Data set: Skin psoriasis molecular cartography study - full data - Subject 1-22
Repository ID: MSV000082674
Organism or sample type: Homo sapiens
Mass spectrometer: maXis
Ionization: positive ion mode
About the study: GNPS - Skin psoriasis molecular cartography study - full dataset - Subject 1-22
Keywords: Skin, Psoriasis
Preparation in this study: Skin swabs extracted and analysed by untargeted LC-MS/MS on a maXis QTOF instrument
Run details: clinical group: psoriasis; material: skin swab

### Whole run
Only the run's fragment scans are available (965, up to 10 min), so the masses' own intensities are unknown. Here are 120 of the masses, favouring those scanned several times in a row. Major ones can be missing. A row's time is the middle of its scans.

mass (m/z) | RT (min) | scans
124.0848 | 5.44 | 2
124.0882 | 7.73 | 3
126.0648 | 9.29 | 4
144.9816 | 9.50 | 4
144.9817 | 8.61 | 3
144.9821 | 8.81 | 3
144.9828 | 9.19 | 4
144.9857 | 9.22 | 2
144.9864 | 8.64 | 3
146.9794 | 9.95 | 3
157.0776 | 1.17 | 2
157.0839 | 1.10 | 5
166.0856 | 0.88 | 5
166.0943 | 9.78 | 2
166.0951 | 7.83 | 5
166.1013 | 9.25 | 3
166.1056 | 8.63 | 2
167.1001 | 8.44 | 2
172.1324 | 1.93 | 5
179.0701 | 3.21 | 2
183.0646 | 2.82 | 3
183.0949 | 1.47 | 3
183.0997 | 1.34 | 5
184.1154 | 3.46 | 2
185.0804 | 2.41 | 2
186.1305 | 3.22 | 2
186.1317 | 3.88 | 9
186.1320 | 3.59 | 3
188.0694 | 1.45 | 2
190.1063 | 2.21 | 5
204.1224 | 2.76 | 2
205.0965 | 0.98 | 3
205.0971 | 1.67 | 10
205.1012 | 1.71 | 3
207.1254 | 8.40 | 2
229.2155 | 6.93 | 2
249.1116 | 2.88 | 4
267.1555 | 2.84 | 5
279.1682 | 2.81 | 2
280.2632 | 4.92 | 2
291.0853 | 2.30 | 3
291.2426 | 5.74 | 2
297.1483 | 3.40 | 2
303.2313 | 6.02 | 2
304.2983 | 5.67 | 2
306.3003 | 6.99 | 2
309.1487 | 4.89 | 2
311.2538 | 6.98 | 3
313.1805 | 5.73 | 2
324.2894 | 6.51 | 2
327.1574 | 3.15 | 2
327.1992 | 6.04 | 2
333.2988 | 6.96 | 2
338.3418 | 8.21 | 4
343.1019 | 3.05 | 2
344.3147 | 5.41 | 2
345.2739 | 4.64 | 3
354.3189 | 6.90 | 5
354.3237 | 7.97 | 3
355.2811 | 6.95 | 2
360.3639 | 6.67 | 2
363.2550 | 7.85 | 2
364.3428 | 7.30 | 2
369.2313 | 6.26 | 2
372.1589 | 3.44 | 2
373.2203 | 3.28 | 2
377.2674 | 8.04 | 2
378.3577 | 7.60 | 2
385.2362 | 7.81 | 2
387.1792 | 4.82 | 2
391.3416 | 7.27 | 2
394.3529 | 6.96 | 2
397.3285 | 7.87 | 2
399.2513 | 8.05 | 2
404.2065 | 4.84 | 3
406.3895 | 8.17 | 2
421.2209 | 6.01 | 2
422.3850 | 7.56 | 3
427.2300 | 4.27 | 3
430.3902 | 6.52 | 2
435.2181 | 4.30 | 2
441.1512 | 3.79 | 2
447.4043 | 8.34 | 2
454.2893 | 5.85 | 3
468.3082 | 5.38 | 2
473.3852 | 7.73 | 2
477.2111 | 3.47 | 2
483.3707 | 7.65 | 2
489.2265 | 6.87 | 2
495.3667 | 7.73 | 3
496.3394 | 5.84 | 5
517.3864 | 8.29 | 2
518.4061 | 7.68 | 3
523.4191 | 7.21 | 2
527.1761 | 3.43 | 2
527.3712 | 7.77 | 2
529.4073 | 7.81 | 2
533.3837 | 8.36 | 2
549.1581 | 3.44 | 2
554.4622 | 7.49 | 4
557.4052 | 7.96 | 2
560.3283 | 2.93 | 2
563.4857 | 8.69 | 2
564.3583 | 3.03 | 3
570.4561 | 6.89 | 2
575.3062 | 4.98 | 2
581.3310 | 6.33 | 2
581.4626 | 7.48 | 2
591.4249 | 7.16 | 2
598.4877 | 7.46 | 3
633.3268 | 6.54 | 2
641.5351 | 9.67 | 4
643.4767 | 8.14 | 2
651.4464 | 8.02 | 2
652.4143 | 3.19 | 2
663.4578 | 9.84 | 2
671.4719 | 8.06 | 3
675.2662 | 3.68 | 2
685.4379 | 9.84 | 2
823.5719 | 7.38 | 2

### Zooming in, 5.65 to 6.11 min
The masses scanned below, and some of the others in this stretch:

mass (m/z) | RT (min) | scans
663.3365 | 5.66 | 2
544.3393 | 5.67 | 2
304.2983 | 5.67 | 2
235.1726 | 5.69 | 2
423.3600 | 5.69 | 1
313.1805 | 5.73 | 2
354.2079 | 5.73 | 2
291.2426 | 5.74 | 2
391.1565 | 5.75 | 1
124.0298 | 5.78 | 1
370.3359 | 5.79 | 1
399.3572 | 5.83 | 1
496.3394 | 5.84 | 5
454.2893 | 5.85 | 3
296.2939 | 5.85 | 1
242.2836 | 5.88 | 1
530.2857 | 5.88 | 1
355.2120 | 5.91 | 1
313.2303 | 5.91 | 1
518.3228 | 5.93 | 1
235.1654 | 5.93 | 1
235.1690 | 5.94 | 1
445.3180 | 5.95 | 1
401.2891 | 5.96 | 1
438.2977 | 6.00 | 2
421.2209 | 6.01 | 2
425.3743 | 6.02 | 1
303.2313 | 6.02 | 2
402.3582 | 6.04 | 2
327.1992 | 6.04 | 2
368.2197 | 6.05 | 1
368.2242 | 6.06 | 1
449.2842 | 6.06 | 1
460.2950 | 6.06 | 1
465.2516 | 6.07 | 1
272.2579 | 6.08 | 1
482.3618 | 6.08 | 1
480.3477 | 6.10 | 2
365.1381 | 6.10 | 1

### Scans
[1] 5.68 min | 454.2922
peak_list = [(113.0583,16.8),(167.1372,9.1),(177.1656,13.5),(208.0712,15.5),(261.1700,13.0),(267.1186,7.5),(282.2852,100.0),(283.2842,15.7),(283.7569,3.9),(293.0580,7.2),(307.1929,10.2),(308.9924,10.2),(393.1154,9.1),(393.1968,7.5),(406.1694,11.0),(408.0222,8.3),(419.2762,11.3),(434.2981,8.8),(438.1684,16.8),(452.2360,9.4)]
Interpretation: Best ion formula, uncertain: C21H45NO7P+.

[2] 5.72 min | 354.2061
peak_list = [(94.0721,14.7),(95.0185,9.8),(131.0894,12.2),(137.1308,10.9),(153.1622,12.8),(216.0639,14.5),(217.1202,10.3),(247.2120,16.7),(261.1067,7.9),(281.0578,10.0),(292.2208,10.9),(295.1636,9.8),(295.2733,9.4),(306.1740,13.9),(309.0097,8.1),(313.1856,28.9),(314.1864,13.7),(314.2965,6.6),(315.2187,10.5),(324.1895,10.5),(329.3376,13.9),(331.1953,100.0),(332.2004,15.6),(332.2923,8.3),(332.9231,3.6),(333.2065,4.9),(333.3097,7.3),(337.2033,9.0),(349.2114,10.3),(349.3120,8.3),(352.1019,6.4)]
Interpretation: Best ion formula, uncertain: C22H28NO3+. Some main peaks are unassigned, so the spectrum may be mixed.

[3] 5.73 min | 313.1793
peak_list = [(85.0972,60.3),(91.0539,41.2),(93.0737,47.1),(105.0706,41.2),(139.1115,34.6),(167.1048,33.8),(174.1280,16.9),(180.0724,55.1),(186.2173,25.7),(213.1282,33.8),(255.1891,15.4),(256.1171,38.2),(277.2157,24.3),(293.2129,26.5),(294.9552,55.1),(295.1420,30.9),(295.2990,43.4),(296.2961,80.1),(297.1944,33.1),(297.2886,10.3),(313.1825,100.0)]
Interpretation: Fragments with one fitting formula: 174.1280 C12H16N+, 105.0706 C8H9+, 91.0539 C7H7+. Formula: undetermined. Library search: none.

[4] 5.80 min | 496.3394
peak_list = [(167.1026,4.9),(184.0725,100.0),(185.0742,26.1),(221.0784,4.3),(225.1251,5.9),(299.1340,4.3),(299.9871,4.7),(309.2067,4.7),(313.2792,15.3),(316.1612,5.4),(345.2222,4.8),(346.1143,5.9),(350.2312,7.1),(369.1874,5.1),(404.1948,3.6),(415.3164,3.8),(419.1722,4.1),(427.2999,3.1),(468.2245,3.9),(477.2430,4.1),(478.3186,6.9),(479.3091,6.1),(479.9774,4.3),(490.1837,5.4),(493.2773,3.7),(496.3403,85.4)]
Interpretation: Best ion formula, uncertain: C24H51NO7P+. This scan alone may not settle the call. (p = 0.89)

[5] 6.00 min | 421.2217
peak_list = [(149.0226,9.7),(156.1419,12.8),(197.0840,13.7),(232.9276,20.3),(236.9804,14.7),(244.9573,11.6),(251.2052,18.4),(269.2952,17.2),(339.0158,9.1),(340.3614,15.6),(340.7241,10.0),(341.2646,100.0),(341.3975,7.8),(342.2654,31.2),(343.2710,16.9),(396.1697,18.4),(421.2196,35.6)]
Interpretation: Neutral losses: SO3 to 341.2646. Composition C18H38NaO7S+; not identified further. This scan alone may not settle the call.

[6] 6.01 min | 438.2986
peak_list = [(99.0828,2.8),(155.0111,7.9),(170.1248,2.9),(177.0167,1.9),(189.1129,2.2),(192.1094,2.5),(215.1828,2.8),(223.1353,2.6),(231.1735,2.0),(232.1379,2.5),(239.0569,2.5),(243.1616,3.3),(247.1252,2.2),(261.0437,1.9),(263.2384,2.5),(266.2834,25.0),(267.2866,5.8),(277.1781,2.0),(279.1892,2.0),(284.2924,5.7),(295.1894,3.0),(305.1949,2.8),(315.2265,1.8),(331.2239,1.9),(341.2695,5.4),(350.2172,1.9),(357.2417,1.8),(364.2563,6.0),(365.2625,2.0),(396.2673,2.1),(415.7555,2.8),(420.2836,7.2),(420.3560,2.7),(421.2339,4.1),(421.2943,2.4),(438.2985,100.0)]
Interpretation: Peaks explained: 284.2924 C18H38NO+, 266.2834 C18H36N+, 263.2384 C18H31O+, 155.0111 C3H8O5P+. A weak lead: LPE O-16:1, C21H44NO6P, [M+H]+.

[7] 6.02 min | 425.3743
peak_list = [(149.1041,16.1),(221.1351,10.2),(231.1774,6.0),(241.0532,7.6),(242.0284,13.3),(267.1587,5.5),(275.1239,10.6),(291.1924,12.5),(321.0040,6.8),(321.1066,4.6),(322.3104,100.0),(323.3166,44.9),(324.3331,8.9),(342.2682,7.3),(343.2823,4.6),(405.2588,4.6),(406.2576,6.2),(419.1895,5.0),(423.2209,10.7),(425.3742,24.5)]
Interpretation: Tentatively CCCCCCCCC=CCCCCCCCC(=O)NCCC[N+](C)(C)CC(=O)[O-] or a related isomer (C25H48N2O3, [M+H]+). (p = 0.65)

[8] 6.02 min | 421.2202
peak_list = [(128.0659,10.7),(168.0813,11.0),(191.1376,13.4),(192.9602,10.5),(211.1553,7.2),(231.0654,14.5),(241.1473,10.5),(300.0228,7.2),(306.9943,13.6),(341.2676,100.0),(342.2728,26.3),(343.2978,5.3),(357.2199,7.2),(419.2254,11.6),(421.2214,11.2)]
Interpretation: Composition C18H38NaO7S+; not identified further. This scan alone may not settle the call.

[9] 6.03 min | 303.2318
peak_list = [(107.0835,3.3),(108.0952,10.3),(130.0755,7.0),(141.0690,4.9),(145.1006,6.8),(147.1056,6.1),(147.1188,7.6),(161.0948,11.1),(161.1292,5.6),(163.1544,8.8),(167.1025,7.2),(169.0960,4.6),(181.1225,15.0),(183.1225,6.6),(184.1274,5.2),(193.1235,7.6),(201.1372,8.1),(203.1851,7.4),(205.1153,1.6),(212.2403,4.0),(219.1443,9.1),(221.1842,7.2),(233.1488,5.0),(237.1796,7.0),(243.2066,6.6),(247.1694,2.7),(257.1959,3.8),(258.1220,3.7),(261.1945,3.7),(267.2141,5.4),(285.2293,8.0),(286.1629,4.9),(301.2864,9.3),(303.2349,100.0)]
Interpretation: Neutral losses: C4H8 to 247.1694. Fragments with one fitting formula: 145.1006 C11H13+. Formula: undetermined. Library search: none.

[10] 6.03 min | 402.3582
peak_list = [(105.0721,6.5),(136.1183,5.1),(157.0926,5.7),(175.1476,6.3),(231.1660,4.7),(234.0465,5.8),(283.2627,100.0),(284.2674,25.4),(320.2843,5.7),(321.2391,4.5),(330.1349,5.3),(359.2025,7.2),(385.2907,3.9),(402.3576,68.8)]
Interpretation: Fragment formulas: 283.2627 C18H35O2+, 175.1476 C13H19+. Best ion formula, uncertain: C23H48NO4+. (p = 0.61)

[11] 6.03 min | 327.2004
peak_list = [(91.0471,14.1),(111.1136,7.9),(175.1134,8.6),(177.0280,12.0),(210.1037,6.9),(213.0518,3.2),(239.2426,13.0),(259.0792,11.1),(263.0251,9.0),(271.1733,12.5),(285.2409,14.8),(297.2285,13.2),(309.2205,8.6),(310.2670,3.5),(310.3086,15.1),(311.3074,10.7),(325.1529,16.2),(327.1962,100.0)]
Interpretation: Best ion formula, uncertain: C18H31O3S+. This scan alone may not settle the call.

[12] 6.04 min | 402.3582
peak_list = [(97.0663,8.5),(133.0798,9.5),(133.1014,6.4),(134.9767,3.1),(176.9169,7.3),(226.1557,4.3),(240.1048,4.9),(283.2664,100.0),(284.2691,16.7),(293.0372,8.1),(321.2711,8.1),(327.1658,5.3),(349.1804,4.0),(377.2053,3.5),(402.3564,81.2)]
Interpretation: Composition C23H48NO4+; not identified further. This scan alone may not settle the call.

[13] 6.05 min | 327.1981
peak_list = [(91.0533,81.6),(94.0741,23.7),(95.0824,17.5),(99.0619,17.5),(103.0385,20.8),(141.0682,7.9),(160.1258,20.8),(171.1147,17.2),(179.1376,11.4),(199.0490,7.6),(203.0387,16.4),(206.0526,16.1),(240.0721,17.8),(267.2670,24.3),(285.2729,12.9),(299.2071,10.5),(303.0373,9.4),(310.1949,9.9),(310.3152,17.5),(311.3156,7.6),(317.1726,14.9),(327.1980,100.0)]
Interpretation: Best ion formula, uncertain: C18H31O3S+. This scan alone may not settle the call.

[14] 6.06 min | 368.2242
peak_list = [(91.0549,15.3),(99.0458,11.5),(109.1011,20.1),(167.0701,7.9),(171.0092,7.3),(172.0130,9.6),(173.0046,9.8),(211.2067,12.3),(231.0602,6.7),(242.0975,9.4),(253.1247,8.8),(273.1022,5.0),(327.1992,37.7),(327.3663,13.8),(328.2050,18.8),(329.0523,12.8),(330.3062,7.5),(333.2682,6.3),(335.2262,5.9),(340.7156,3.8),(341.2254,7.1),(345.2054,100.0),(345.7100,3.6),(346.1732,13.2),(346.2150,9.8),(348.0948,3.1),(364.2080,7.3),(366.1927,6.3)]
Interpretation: Fragments with one fitting formula: 109.1011 C8H13+, 91.0549 C7H7+. Formula: undetermined. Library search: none.

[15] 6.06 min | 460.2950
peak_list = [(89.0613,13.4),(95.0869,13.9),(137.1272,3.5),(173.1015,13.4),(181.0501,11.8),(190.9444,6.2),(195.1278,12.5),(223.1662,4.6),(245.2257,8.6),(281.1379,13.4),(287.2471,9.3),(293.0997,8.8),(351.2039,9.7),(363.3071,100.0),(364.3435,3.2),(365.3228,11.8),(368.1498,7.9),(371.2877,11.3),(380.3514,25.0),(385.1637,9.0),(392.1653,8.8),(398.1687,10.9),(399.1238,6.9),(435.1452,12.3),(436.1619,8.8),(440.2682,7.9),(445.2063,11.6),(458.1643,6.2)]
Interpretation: Composition C20H46NO8S+; not identified further. This scan alone may not settle the call.

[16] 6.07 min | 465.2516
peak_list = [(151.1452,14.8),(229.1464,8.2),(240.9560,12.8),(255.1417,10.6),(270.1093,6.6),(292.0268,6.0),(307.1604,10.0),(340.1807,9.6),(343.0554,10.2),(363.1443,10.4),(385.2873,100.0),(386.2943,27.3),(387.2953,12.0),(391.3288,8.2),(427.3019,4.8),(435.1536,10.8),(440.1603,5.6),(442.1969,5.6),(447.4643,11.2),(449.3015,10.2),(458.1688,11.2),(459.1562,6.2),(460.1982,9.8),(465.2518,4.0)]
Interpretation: Best ion formula, uncertain: C20H42NaO8S+. This scan alone may not settle the call. Some main peaks are unassigned, so the spectrum may be mixed.

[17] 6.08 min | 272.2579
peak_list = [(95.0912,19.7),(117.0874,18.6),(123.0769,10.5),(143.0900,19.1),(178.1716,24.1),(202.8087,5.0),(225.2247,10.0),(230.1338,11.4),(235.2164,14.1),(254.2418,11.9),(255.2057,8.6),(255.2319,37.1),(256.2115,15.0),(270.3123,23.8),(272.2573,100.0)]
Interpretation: Neutral losses: NH3 to 255.2319. Composition C16H34NO2+; not identified further.

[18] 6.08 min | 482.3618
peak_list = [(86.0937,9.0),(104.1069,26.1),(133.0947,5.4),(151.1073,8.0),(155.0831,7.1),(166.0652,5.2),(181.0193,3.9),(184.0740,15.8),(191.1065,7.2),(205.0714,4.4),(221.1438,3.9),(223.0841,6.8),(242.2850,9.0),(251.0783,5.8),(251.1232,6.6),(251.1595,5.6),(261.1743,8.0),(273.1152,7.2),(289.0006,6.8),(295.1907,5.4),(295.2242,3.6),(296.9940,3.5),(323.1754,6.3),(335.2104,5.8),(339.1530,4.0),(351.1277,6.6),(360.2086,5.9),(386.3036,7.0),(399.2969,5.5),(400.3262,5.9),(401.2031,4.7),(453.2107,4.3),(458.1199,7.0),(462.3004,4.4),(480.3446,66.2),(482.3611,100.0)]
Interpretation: Best ion formula, uncertain: C24H53NO6P+. This scan alone may not settle the call.

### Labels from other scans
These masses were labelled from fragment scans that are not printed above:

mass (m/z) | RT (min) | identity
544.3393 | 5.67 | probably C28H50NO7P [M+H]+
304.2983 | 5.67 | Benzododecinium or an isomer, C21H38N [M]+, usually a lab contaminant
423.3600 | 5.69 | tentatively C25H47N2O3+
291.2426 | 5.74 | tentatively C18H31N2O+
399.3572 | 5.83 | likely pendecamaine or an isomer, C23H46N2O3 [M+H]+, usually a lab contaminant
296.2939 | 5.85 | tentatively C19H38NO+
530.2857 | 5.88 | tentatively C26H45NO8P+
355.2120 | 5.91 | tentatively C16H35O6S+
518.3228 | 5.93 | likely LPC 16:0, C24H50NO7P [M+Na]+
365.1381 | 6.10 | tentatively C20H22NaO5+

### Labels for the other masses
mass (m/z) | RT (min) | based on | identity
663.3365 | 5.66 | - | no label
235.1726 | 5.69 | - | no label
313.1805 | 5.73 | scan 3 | no label
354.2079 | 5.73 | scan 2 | tentatively C22H28NO3+ (the spectrum may be mixed)
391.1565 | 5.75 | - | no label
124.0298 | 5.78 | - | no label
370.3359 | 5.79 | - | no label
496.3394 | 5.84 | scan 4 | tentatively C24H51NO7P+
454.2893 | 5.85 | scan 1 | tentatively C21H45NO7P+
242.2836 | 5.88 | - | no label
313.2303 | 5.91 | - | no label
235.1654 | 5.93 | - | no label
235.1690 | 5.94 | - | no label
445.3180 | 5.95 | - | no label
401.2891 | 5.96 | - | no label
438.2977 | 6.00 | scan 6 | tentatively LPE O-16:1, C21H44NO6P [M+H]+
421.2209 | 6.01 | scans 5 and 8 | probably C18H38NaO7S+
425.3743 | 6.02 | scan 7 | tentatively CCCCCCCCC=CCCCCCCCC(=O)NCCC[N+](C)(C)CC(=O)[O-] or an isomer, C25H48N2O3 [M+H]+, usually a lab contaminant
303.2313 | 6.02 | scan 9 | no label
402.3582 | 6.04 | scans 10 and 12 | tentatively C23H48NO4+
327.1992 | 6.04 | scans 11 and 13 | tentatively C18H31O3S+
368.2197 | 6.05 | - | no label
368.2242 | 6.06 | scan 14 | no label
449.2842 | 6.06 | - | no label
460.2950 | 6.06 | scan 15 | probably C20H46NO8S+
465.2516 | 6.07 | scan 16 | tentatively C20H42NaO8S+ (the spectrum may be mixed)
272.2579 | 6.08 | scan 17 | probably C16H34NO2+
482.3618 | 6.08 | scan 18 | tentatively C24H53NO6P+
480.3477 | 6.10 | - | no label